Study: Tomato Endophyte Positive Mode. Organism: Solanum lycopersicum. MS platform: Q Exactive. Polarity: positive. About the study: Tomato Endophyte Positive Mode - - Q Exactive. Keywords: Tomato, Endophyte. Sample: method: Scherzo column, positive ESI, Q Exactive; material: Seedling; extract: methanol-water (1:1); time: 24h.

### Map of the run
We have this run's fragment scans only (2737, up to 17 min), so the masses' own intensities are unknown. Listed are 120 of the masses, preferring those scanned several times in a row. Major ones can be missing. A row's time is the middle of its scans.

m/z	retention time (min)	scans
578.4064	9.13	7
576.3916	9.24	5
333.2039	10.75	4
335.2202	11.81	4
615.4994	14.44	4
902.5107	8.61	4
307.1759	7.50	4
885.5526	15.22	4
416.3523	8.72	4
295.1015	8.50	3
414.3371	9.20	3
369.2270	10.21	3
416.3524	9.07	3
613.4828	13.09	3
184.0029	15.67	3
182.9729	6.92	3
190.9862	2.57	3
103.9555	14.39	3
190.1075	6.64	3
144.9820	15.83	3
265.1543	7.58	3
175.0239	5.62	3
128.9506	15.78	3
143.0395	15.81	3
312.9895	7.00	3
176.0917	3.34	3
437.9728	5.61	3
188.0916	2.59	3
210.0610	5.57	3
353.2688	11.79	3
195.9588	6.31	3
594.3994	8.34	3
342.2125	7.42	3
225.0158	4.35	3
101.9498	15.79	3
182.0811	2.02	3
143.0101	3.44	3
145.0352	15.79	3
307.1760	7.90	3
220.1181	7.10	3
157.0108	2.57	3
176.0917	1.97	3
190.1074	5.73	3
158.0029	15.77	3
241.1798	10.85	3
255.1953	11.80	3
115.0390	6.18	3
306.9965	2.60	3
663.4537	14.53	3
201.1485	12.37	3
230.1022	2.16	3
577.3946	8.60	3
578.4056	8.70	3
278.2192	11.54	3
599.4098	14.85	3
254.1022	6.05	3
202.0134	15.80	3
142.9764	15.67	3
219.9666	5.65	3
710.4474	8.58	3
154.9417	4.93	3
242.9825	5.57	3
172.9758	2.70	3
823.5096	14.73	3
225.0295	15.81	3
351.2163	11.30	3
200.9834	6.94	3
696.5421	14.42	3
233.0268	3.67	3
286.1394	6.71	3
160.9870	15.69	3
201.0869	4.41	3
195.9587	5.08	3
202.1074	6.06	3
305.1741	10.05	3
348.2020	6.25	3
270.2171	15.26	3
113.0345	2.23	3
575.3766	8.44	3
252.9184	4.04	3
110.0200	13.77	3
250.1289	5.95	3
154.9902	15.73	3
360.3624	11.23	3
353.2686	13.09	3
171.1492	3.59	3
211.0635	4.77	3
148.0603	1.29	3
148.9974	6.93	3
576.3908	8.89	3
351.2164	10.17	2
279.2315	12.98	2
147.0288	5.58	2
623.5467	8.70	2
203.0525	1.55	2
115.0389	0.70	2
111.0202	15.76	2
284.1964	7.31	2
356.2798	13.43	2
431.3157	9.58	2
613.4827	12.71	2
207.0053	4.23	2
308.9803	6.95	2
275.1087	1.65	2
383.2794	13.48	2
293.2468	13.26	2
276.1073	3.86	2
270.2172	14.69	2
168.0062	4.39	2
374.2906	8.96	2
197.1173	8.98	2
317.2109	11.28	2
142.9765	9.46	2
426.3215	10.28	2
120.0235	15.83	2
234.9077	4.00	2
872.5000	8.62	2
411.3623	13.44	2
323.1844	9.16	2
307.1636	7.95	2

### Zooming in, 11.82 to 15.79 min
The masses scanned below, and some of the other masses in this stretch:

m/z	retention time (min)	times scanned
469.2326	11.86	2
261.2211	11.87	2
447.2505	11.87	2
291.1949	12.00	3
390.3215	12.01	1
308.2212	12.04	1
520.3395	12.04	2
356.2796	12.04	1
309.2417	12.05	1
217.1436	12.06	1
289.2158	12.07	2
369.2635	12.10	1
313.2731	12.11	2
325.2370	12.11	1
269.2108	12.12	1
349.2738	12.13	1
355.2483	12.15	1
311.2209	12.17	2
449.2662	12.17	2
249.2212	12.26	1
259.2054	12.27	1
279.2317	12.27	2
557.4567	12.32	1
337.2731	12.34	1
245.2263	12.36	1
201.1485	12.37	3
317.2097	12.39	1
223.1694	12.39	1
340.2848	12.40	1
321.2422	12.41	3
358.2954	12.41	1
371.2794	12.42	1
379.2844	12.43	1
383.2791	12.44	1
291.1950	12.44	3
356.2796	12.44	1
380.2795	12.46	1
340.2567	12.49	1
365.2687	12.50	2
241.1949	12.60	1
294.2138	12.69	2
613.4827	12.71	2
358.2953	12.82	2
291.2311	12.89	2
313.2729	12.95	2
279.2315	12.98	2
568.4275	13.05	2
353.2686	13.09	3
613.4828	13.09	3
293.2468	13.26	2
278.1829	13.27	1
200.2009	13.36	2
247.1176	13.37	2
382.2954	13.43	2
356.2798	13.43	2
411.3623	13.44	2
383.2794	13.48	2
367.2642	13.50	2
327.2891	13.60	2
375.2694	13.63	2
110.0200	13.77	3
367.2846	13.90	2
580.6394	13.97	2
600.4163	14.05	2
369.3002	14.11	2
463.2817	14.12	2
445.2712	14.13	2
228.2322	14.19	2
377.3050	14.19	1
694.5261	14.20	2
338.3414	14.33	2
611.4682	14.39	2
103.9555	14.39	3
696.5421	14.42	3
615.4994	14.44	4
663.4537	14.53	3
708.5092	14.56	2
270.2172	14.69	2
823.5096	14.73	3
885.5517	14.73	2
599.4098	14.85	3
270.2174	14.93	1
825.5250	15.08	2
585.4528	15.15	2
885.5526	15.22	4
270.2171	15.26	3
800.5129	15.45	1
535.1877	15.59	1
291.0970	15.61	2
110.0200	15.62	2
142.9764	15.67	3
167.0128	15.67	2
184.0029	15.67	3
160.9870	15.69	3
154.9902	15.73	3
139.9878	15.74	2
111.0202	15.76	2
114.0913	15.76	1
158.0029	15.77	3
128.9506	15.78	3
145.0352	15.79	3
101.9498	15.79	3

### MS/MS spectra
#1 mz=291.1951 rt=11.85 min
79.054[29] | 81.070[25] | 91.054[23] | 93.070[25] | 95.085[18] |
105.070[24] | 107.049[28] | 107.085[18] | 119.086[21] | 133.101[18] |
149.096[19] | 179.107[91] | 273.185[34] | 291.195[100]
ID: Level 3: related to the [M+H-H2O]+ ion of FA 18:4+1O, CCC=CCC1C(=O)C=CC1CCCCCCCC(=O)O, with +O (+15.9949 Da). Ion formula C18H27O3+. Treat the relationship as a lead only.
Annotated peaks:
- 291.195 C18H27O3+ (precursor)
- 273.185 C18H25O2+
- 179.107 C11H15O2+
- 149.096 C10H13O+
- 133.101 C10H13+
- 119.086 C9H11+
- 107.085 C8H11+
- 107.049 C7H7O+
- 105.070 C8H9+
- 95.085 C7H11+
- 93.070 C7H9+
- 91.054 C7H7+
- 81.070 C6H9+
- 79.054 C6H7+

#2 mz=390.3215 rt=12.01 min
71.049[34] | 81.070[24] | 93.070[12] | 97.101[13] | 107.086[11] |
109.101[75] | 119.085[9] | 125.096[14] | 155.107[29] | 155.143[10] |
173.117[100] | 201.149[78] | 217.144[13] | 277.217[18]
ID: C21H44NO5+; most likely C21H40O5 as [M+NH4]+. No structure assigned. (p = 0.93).
Annotated peaks:
- 277.217 C18H29O2+
- 217.144 C11H21O4+
- 201.149 C11H21O3+
- 173.117 C9H17O3+
- 155.143 C10H19O+
- 155.107 C9H15O2+
- 125.096 C8H13O+
- 119.085 C9H11+
- 109.101 C8H13+
- 107.086 C8H11+
- 97.101 C7H13+
- 93.070 C7H9+
- 81.070 C6H9+
- 71.049 C4H7O+

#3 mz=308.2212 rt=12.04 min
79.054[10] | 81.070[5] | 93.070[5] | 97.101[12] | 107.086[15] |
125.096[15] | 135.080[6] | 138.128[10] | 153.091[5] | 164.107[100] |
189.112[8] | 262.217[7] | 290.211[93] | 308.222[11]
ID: C18H30NO3+; most likely C18H29NO3 as [M+H]+. No structure assigned. (p = 1.00).
Candidates for C18H29NO3 [M+H]+, with the chance of each:
- CCCCCc1ccc(C(=O)CCCCCCCC(=O)O)[nH]1 (in silico) (19%)
- other (81%)
Annotated peaks:
- 308.222 C18H30NO3+ (precursor)
- 290.211 C18H28NO2+
- 262.217 C17H28NO+
- 164.107 C10H14NO+
- 153.091 C9H13O2+
- 138.128 C9H16N+
- 135.080 C9H11O+
- 125.096 C8H13O+
- 107.086 C8H11+
- 97.101 C7H13+
- 93.070 C7H9+
- 81.070 C6H9+
- 79.054 C6H7+

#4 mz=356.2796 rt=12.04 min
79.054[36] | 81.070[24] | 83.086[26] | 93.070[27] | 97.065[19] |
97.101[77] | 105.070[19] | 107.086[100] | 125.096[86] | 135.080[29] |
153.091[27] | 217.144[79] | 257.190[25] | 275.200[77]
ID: The ion is C20H38NO4+. (p = 0.91).
Annotated peaks:
- 275.200 C18H27O2+
- 257.190 C18H25O+
- 217.144 C11H21O4+
- 153.091 C9H13O2+
- 135.080 C9H11O+
- 125.096 C8H13O+
- 107.086 C8H11+
- 105.070 C8H9+
- 97.101 C7H13+
- 97.065 C6H9O+
- 93.070 C7H9+
- 83.086 C6H11+
- 81.070 C6H9+
- 79.054 C6H7+

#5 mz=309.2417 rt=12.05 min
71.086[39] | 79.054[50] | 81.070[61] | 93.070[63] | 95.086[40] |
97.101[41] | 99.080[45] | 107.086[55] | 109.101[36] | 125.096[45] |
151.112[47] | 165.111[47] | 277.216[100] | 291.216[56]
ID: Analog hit: FA 18:3;O | [M+H]+ | delta +14.0157 | +CH2. Likely C19H32O3, observed as [M+H]+. The link is tentative.
Annotated peaks:
- 277.216 C18H29O2+
- 151.112 C10H15O+
- 125.096 C8H13O+
- 109.101 C8H13+
- 107.086 C8H11+
- 99.080 C6H11O+
- 97.101 C7H13+
- 95.086 C7H11+
- 93.070 C7H9+
- 81.070 C6H9+
- 79.054 C6H7+
- 71.086 C5H11+

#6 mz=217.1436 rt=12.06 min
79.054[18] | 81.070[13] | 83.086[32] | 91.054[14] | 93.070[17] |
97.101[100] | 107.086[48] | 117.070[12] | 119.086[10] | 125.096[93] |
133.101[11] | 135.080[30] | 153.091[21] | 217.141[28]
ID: The ion is C11H21O4+. (p = 1.00).
Annotated peaks:
- 217.141 C11H21O4+ (precursor)
- 153.091 C9H13O2+
- 135.080 C9H11O+
- 133.101 C10H13+
- 125.096 C8H13O+
- 119.086 C9H11+
- 117.070 C9H9+
- 107.086 C8H11+
- 97.101 C7H13+
- 93.070 C7H9+
- 91.054 C7H7+
- 83.086 C6H11+
- 81.070 C6H9+
- 79.054 C6H7+

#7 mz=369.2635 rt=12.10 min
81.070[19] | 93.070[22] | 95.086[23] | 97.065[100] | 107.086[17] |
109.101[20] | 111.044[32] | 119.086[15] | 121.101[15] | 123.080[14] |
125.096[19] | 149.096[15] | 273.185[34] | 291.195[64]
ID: The ion is C21H37O5+. (p = 1.00).
Annotated peaks:
- 291.195 C18H27O3+
- 273.185 C18H25O2+
- 149.096 C10H13O+
- 125.096 C8H13O+
- 123.080 C8H11O+
- 121.101 C9H13+
- 119.086 C9H11+
- 111.044 C6H7O2+
- 109.101 C8H13+
- 107.086 C8H11+
- 97.065 C6H9O+
- 95.086 C7H11+
- 93.070 C7H9+
- 81.070 C6H9+

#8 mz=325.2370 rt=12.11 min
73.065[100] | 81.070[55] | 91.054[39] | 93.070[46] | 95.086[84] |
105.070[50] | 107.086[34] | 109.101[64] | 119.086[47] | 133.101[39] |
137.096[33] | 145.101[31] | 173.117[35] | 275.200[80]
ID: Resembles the [M+H-H2O]+ spectrum of FA 18:2;O3 (m/z 311.2217); the precursor differs by +CH2. Ion formula C19H33O4+. Suggests one more CH2 (methylated form or homolog). Treat the relationship as a lead only.
Annotated peaks:
- 275.200 C18H27O2+
- 145.101 C11H13+
- 137.096 C9H13O+
- 133.101 C10H13+
- 119.086 C9H11+
- 109.101 C8H13+
- 107.086 C8H11+
- 105.070 C8H9+
- 95.086 C7H11+
- 93.070 C7H9+
- 91.054 C7H7+
- 81.070 C6H9+

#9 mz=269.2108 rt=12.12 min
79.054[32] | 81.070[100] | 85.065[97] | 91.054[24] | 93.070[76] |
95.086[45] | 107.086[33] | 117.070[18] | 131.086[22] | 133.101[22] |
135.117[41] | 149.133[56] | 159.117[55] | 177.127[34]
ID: Best ion formula, uncertain: C16H29O3+. (p = 0.86).
Annotated peaks:
- 149.133 C11H17+
- 135.117 C10H15+
- 133.101 C10H13+
- 131.086 C10H11+
- 117.070 C9H9+
- 107.086 C8H11+
- 95.086 C7H11+
- 93.070 C7H9+
- 91.054 C7H7+
- 85.065 C5H9O+
- 81.070 C6H9+
- 79.054 C6H7+

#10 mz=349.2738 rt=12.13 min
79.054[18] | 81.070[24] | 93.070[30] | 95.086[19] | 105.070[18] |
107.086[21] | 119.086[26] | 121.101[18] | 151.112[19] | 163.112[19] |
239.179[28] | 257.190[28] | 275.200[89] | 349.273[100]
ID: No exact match. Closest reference: FA 18:2;O3 ([M+H-2H2O]+ 293.2111), shifted by +56.0626 (+C4H8). That gives C22H37O3+. Probably C4H8 more (longer chain); the site is not known. The link is tentative.
Annotated peaks:
- 349.273 C22H37O3+ (precursor)
- 275.200 C18H27O2+
- 163.112 C11H15O+
- 151.112 C10H15O+
- 121.101 C9H13+
- 119.086 C9H11+
- 107.086 C8H11+
- 105.070 C8H9+
- 95.086 C7H11+
- 93.070 C7H9+
- 81.070 C6H9+
- 79.054 C6H7+

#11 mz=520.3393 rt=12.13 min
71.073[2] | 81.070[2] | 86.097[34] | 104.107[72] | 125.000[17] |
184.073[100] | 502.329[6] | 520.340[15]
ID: [M+H]+ of LPC 18:2, C26H50NO7P (rule-based lipid annotation).
Annotated peaks:
- 520.340 C26H51NO7P+ (precursor)
- 502.329 C26H49NO6P+
- 184.073 C5H15NO4P+
- 125.000 C2H6O4P+
- 104.107 C5H14NO+
- 86.097 C5H12N+

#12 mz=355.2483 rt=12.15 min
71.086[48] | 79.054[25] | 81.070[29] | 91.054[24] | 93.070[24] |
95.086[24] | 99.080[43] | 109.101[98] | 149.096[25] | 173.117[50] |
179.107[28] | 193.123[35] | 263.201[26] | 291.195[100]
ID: C20H35O5+; most likely C20H34O5 as [M+H]+. No structure assigned. (p = 0.91).
Annotated peaks:
- 291.195 C18H27O3+
- 263.201 C17H27O2+
- 193.123 C12H17O2+
- 179.107 C11H15O2+
- 173.117 C9H17O3+
- 149.096 C10H13O+
- 109.101 C8H13+
- 99.080 C6H11O+
- 95.086 C7H11+
- 93.070 C7H9+
- 91.054 C7H7+
- 81.070 C6H9+
- 79.054 C6H7+
- 71.086 C5H11+

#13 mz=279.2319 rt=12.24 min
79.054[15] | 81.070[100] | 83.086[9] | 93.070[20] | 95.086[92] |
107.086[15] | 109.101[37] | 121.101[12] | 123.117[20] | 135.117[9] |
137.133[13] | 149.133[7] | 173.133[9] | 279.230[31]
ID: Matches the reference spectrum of FA 18:3: C18H30O2, ion [M+H]+. (fatty acid).
Annotated peaks:
- 279.230 C18H31O2+ (precursor)
- 149.133 C11H17+
- 137.133 C10H17+
- 135.117 C10H15+
- 123.117 C9H15+
- 121.101 C9H13+
- 109.101 C8H13+
- 107.086 C8H11+
- 95.086 C7H11+
- 93.070 C7H9+
- 83.086 C6H11+
- 81.070 C6H9+
- 79.054 C6H7+

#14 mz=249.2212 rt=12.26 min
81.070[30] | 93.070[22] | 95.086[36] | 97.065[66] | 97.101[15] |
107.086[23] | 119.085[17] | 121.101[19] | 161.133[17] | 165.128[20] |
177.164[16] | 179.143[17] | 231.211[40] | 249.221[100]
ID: The ion is C17H29O+. (p = 0.99).
Annotated peaks:
- 249.221 C17H29O+ (precursor)
- 231.211 C17H27+
- 179.143 C12H19O+
- 177.164 C13H21+
- 165.128 C11H17O+
- 161.133 C12H17+
- 121.101 C9H13+
- 119.085 C9H11+
- 107.086 C8H11+
- 97.101 C7H13+
- 97.065 C6H9O+
- 95.086 C7H11+
- 93.070 C7H9+
- 81.070 C6H9+

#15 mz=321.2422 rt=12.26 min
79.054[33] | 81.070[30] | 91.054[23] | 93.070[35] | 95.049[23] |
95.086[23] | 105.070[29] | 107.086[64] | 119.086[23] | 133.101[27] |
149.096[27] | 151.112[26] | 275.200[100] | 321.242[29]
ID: The ion is C20H33O3+. (p = 1.00).
Annotated peaks:
- 321.242 C20H33O3+ (precursor)
- 275.200 C18H27O2+
- 151.112 C10H15O+
- 149.096 C10H13O+
- 133.101 C10H13+
- 119.086 C9H11+
- 107.086 C8H11+
- 105.070 C8H9+
- 95.086 C7H11+
- 95.049 C6H7O+
- 93.070 C7H9+
- 91.054 C7H7+
- 81.070 C6H9+
- 79.054 C6H7+

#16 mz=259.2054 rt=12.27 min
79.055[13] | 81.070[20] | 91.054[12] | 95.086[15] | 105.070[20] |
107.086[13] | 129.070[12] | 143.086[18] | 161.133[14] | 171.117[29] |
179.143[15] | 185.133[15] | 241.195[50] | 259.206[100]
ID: The ion is C18H27O+. (p = 1.00). Likely class: Fatty Acyls.
Annotated peaks:
- 259.206 C18H27O+ (precursor)
- 241.195 C18H25+
- 185.133 C14H17+
- 179.143 C12H19O+
- 171.117 C13H15+
- 161.133 C12H17+
- 143.086 C11H11+
- 129.070 C10H9+
- 107.086 C8H11+
- 105.070 C8H9+
- 95.086 C7H11+
- 91.054 C7H7+
- 81.070 C6H9+
- 79.055 C6H7+

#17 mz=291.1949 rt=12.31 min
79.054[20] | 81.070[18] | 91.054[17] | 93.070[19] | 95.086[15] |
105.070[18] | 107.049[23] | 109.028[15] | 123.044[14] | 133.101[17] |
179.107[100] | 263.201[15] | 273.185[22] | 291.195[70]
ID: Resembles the [M+H-H2O]+ spectrum of FA 18:4+1O (CCC=CCC1C(=O)C=CC1CCCCCCCC(=O)O, m/z 275.2006); the precursor differs by +O. Ion formula C18H27O3+. The scaffold is a hypothesis.
Annotated peaks:
- 291.195 C18H27O3+ (precursor)
- 273.185 C18H25O2+
- 263.201 C17H27O2+
- 179.107 C11H15O2+
- 133.101 C10H13+
- 123.044 C7H7O2+
- 107.049 C7H7O+
- 105.070 C8H9+
- 95.086 C7H11+
- 93.070 C7H9+
- 91.054 C7H7+
- 81.070 C6H9+
- 79.054 C6H7+

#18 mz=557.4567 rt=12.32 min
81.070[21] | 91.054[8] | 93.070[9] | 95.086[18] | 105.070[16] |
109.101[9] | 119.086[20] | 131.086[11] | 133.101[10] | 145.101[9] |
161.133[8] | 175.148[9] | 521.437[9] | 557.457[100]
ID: Elutes with scan 13, and together they fit one molecule, C18H30O2, as [M+H]+ there and [2M+H]+ here. So this ion is probably C36H61O4+.
Annotated peaks:
- 557.457 C36H61O4+ (precursor)
- 521.437 C36H57O2+
- 175.148 C13H19+
- 161.133 C12H17+
- 145.101 C11H13+
- 133.101 C10H13+
- 131.086 C10H11+
- 119.086 C9H11+
- 109.101 C8H13+
- 105.070 C8H9+
- 95.086 C7H11+
- 93.070 C7H9+
- 91.054 C7H7+
- 81.070 C6H9+

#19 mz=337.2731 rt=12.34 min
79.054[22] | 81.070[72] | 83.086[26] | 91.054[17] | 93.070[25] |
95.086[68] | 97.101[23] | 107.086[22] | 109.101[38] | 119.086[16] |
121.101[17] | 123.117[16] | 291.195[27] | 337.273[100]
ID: The ion is C21H37O3+. (p = 1.00).
Annotated peaks:
- 337.273 C21H37O3+ (precursor)
- 123.117 C9H15+
- 121.101 C9H13+
- 119.086 C9H11+
- 109.101 C8H13+
- 107.086 C8H11+
- 97.101 C7H13+
- 95.086 C7H11+
- 93.070 C7H9+
- 91.054 C7H7+
- 83.086 C6H11+
- 81.070 C6H9+
- 79.054 C6H7+

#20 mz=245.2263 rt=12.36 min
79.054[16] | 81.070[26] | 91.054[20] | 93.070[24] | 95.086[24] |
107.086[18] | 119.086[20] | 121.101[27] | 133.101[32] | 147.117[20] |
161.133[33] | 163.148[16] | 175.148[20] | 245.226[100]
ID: The ion is C18H29+. (p = 1.00).
Annotated peaks:
- 245.226 C18H29+ (precursor)
- 175.148 C13H19+
- 163.148 C12H19+
- 161.133 C12H17+
- 147.117 C11H15+
- 133.101 C10H13+
- 121.101 C9H13+
- 119.086 C9H11+
- 107.086 C8H11+
- 95.086 C7H11+
- 93.070 C7H9+
- 91.054 C7H7+
- 81.070 C6H9+
- 79.054 C6H7+

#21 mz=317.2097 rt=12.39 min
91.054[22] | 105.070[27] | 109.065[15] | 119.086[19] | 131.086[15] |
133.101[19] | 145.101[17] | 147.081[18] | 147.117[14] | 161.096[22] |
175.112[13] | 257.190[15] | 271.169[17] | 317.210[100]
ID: The ion is C20H29O3+. (p = 0.98).
Annotated peaks:
- 317.210 C20H29O3+ (precursor)
- 271.169 C18H23O2+
- 257.190 C18H25O+
- 175.112 C12H15O+
- 161.096 C11H13O+
- 147.117 C11H15+
- 147.081 C10H11O+
- 145.101 C11H13+
- 133.101 C10H13+
- 131.086 C10H11+
- 119.086 C9H11+
- 109.065 C7H9O+
- 105.070 C8H9+
- 91.054 C7H7+

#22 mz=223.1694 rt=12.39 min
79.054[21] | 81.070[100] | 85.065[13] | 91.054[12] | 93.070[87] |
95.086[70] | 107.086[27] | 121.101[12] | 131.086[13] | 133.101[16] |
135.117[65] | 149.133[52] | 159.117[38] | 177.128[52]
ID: The ion is C14H23O2+. (p = 1.00).
Annotated peaks:
- 177.128 C12H17O+
- 159.117 C12H15+
- 149.133 C11H17+
- 135.117 C10H15+
- 133.101 C10H13+
- 121.101 C9H13+
- 107.086 C8H11+
- 95.086 C7H11+
- 93.070 C7H9+
- 91.054 C7H7+
- 85.065 C5H9O+
- 81.070 C6H9+
- 79.054 C6H7+

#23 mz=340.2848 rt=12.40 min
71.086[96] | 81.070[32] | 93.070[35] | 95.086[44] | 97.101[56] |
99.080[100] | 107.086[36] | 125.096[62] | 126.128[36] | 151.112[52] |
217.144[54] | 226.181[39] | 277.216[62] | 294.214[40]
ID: The ion is C20H38NO3+. (p = 0.91).
Annotated peaks:
- 277.216 C18H29O2+
- 226.181 C13H24NO2+
- 151.112 C10H15O+
- 125.096 C8H13O+
- 107.086 C8H11+
- 99.080 C6H11O+
- 97.101 C7H13+
- 95.086 C7H11+
- 93.070 C7H9+
- 81.070 C6H9+
- 71.086 C5H11+

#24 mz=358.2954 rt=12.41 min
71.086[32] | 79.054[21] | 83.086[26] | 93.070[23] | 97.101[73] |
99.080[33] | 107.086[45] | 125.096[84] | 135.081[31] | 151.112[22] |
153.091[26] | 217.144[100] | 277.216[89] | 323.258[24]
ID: Best ion formula, uncertain: C20H40NO4+. (p = 0.56).
Annotated peaks:
- 323.258 C20H35O3+
- 277.216 C18H29O2+
- 217.144 C11H21O4+
- 153.091 C9H13O2+
- 151.112 C10H15O+
- 135.081 C9H11O+
- 125.096 C8H13O+
- 107.086 C8H11+
- 99.080 C6H11O+
- 97.101 C7H13+
- 93.070 C7H9+
- 83.086 C6H11+
- 79.054 C6H7+
- 71.086 C5H11+

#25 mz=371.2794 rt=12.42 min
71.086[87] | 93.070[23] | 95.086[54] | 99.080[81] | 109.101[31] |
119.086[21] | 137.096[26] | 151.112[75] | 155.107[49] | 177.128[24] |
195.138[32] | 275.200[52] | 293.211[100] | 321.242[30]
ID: C21H39O5+; most likely C21H38O5 as [M+H]+. No structure assigned. (p = 0.87).
Annotated peaks:
- 321.242 C20H33O3+
- 293.211 C18H29O3+
- 275.200 C18H27O2+
- 195.138 C12H19O2+
- 177.128 C12H17O+
- 155.107 C9H15O2+
- 151.112 C10H15O+
- 137.096 C9H13O+
- 119.086 C9H11+
- 109.101 C8H13+
- 99.080 C6H11O+
- 95.086 C7H11+
- 93.070 C7H9+
- 71.086 C5H11+

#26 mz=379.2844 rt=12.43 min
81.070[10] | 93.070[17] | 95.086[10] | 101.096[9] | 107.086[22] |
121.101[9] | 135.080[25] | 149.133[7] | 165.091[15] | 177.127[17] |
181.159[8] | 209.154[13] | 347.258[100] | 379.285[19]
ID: The ion is C23H39O4+. (p = 0.99).
Annotated peaks:
- 379.285 C23H39O4+ (precursor)
- 347.258 C22H35O3+
- 209.154 C13H21O2+
- 181.159 C12H21O+
- 177.127 C12H17O+
- 165.091 C10H13O2+
- 149.133 C11H17+
- 135.080 C9H11O+
- 121.101 C9H13+
- 107.086 C8H11+
- 101.096 C6H13O+
- 95.086 C7H11+
- 93.070 C7H9+
- 81.070 C6H9+

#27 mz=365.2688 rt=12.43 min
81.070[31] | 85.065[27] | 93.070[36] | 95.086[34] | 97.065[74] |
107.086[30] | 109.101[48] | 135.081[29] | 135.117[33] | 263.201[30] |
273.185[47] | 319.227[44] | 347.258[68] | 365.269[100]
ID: The ion is C22H37O4+. (p = 0.94).
Annotated peaks:
- 365.269 C22H37O4+ (precursor)
- 347.258 C22H35O3+
- 319.227 C20H31O3+
- 263.201 C17H27O2+
- 135.117 C10H15+
- 135.081 C9H11O+
- 109.101 C8H13+
- 107.086 C8H11+
- 97.065 C6H9O+
- 95.086 C7H11+
- 93.070 C7H9+
- 85.065 C5H9O+
- 81.070 C6H9+

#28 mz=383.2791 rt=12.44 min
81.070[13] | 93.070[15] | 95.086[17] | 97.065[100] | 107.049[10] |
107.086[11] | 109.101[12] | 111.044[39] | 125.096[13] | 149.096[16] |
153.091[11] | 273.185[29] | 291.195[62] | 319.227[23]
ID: The ion is C22H39O5+. (p = 0.98).
Annotated peaks:
- 319.227 C20H31O3+
- 153.091 C9H13O2+
- 149.096 C10H13O+
- 125.096 C8H13O+
- 111.044 C6H7O2+
- 109.101 C8H13+
- 107.086 C8H11+
- 107.049 C7H7O+
- 97.065 C6H9O+
- 95.086 C7H11+
- 93.070 C7H9+
- 81.070 C6H9+

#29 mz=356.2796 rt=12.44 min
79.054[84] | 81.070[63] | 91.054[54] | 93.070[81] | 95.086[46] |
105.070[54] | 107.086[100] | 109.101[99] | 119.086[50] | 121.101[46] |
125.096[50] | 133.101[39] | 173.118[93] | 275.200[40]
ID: The ion is C20H38NO4+. (p = 0.98).
Annotated peaks:
- 275.200 C18H27O2+
- 173.118 C9H17O3+
- 133.101 C10H13+
- 125.096 C8H13O+
- 121.101 C9H13+
- 119.086 C9H11+
- 109.101 C8H13+
- 107.086 C8H11+
- 105.070 C8H9+
- 95.086 C7H11+
- 93.070 C7H9+
- 91.054 C7H7+
- 81.070 C6H9+
- 79.054 C6H7+

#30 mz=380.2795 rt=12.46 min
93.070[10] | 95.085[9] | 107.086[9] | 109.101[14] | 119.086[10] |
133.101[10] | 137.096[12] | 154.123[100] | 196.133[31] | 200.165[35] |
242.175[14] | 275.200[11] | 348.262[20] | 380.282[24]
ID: Best ion formula, uncertain: C22H38NO4+. (p = 0.85).
Annotated peaks:
- 380.282 C22H38NO4+ (precursor)
- 275.200 C18H27O2+
- 242.175 C13H24NO3+
- 200.165 C11H22NO2+
- 196.133 C11H18NO2+
- 154.123 C9H16NO+
- 137.096 C9H13O+
- 133.101 C10H13+
- 119.086 C9H11+
- 109.101 C8H13+
- 107.086 C8H11+
- 95.085 C7H11+
- 93.070 C7H9+

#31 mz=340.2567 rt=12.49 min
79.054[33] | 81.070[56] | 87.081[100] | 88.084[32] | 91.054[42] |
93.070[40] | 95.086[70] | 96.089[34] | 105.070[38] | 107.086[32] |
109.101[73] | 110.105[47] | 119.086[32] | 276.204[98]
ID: C20H35O4+; most likely C20H34O4 as [M+H]+. No structure assigned. The selected precursor is its M+1 isotope peak. (p = 0.77)

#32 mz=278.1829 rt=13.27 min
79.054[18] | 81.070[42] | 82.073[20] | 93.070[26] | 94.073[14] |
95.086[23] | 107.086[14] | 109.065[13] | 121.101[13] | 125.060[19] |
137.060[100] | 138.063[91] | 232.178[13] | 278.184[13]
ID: Best ion formula, uncertain: C17H25O3+. The selected precursor is its M+1 isotope peak. (p = 0.89)

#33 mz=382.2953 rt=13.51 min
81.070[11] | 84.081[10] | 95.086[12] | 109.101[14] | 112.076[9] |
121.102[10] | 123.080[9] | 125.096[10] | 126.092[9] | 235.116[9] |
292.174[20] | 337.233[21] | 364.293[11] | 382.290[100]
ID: Small ions: 126.092 C7H12NO+, 125.096 C8H13O+, 123.080 C8H11O+, 121.102 C9H13+, 112.076 C6H10NO+, 109.101 C8H13+, 95.086 C7H11+, 84.081 C5H10N+, 81.070 C6H9+. Formula: undetermined. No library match.

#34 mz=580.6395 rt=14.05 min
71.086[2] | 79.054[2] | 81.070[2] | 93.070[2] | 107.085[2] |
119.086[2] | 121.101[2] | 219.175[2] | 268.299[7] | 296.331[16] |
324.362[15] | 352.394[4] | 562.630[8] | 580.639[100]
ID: C39H82NO+; most likely C39H81NO as [M+H]+. No structure assigned. (p = 0.87).
Annotated peaks:
- 580.639 C39H82NO+ (precursor)
- 562.630 C39H80N+
- 352.394 C24H50N+
- 324.362 C22H46N+
- 296.331 C20H42N+
- 268.299 C18H38N+
- 81.070 C6H9+
- 71.086 C5H11+

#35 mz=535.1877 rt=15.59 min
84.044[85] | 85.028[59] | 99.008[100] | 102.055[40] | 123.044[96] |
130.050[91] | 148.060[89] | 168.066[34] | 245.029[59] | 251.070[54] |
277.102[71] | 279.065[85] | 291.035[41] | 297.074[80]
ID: Best ion formula, uncertain: C20H31N4O13+. (p = 0.58).
Candidates for C20H30N4O13 [M+H]+, with the chance of each:
- NC(CCC(=O)NC(CCC(=O)O)C(=O)NC(CCC(=O)NC(CCC(=O)O)C(=O)O)C(=O)O)C(=O)O (8%)
- NC(CCC(=O)O)C(=O)NC(CCC(=O)NC(CCC(=O)NC(CCC(=O)O)C(=O)O)C(=O)O)C(=O)O (7%)
- NC(CCC(=O)NC(CCC(=O)NC(CCC(=O)O)C(=O)NC(CCC(=O)O)C(=O)O)C(=O)O)C(=O)O (6%)
- NC(CCC(=O)O)C(=O)NC(CCC(=O)O)C(=O)NC(CCC(=O)O)C(=O)NC(CCC(=O)O)C(=O)O (in silico) (6%)
- NC(CCC(=O)NC(CCC(=O)NC(CCC(=O)NC(CCC(=O)O)C(=O)O)C(=O)O)C(=O)O)C(=O)O (in silico) (3%)
- other (70%)
Annotated peaks:
- 291.035 C10H11O10+
- 277.102 C10H17N2O7+
- 251.070 C16H11O3+
- 245.029 C9H9O8+
- 168.066 C8H10NO3+
- 148.060 C5H10NO4+
- 130.050 C5H8NO3+
- 123.044 C7H7O2+
- 102.055 C4H8NO2+
- 99.008 C4H3O3+
- 85.028 C4H5O2+
- 84.044 C4H6NO+

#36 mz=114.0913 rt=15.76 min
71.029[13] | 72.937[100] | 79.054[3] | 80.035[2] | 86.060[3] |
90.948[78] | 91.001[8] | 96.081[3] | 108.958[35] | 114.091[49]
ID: Best ion formula, uncertain: C6H12NO+. Some main peaks are unassigned, so the spectrum may be mixed.

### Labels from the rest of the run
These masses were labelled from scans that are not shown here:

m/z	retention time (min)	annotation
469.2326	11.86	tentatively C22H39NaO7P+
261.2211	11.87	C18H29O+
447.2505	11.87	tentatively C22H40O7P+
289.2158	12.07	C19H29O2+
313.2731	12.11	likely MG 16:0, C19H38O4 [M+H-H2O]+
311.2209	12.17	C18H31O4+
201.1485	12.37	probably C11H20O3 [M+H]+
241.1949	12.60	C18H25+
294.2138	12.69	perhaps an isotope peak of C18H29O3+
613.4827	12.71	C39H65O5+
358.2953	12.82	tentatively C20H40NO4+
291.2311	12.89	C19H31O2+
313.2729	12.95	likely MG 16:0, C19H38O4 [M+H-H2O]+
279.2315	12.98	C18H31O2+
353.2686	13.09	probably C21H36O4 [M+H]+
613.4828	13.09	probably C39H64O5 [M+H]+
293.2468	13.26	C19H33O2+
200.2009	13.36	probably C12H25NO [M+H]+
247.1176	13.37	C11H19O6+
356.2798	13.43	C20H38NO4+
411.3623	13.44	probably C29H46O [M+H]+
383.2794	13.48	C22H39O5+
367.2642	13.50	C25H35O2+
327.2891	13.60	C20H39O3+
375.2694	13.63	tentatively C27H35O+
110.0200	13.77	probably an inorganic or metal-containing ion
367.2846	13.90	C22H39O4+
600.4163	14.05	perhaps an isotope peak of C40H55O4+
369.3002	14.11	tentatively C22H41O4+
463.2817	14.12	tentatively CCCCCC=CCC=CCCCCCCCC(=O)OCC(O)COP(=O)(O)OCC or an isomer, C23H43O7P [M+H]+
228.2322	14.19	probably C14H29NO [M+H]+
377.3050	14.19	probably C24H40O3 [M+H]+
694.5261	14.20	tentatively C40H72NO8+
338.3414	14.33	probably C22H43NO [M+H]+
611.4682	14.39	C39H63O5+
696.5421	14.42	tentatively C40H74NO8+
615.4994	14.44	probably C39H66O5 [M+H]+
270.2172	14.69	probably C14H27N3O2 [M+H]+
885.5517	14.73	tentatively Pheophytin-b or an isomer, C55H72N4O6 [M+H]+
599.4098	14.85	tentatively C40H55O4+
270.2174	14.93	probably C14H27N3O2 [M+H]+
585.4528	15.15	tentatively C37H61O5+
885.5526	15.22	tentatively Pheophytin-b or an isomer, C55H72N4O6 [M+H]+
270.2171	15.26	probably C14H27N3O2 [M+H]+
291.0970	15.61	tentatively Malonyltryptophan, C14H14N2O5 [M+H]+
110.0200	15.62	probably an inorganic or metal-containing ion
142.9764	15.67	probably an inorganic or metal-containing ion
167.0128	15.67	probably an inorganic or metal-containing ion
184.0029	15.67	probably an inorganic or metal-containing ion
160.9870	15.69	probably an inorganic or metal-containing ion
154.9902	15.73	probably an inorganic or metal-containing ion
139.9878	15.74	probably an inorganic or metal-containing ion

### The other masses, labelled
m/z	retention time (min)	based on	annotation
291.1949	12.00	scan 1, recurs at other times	C18H27O3+ (perhaps background, or a peak's tail)
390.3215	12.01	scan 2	probably C21H40O5 [M+NH4]+
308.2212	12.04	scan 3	probably C18H29NO3 [M+H]+
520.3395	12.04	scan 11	LPC 18:2, C26H50NO7P [M+H]+
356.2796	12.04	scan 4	C20H38NO4+
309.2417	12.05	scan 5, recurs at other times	probably C19H32O3 [M+H]+ (perhaps background, or a peak's tail)
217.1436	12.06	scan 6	C11H21O4+
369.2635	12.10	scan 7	C21H37O5+
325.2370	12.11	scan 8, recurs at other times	C19H33O4+ (perhaps background, or a peak's tail)
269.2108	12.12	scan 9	tentatively C16H29O3+
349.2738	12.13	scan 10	C22H37O3+
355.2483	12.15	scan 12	probably C20H34O5 [M+H]+
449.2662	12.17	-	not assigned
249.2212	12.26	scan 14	C17H29O+
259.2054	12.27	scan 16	C18H27O+
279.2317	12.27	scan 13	putatively FA 18:3, C18H30O2 [M+H]+
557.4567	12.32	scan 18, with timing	probably [2M+H]+ of the molecule that gives 279.2317 (putatively FA 18:3)
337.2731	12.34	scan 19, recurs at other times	C21H37O3+ (perhaps background, or a peak's tail)
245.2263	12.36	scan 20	C18H29+
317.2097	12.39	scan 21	C20H29O3+
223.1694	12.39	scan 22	C14H23O2+
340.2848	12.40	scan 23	C20H38NO3+
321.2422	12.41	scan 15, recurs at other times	C20H33O3+ (perhaps background, or a peak's tail)
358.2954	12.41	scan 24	tentatively C20H40NO4+
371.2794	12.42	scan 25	probably C21H38O5 [M+H]+
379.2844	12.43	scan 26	C23H39O4+
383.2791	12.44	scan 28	C22H39O5+
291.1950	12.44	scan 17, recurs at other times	C18H27O3+ (perhaps background, or a peak's tail)
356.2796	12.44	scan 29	C20H38NO4+
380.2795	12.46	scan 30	tentatively C22H38NO4+
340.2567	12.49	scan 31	perhaps an isotope peak of C20H35O4+
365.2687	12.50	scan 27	C22H37O4+
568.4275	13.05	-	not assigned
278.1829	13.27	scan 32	perhaps an isotope peak of C17H25O3+
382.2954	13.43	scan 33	not assigned
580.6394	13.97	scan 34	probably C39H81NO [M+H]+
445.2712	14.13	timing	probably [M+H-H2O]+ of the molecule that gives 463.2817 (tentatively CCCCCC=CCC=CCCCCCCCC(=O)OCC(O)COP(=O)(O)OCC or an isomer)
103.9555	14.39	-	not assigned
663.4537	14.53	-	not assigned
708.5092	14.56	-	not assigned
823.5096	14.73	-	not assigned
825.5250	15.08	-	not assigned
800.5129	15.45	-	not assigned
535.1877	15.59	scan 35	tentatively C20H31N4O13+
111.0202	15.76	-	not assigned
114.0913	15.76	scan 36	tentatively C6H12NO+ (the spectrum may be mixed)
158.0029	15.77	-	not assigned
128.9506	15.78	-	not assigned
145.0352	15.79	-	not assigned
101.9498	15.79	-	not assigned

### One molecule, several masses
- At 12.27 min, 2 masses probably come from one molecule, putatively FA 18:3 (C18H30O2): 279.2317 [M+H]+ and 557.4567 [2M+H]+.
- At 14.12 min, 2 masses probably come from one molecule, tentatively CCCCCC=CCC=CCCCCCCCC(=O)OCC(O)COP(=O)(O)OCC or an isomer (C23H43O7P): 463.2817 [M+H]+ and 445.2712 [M+H-H2O]+.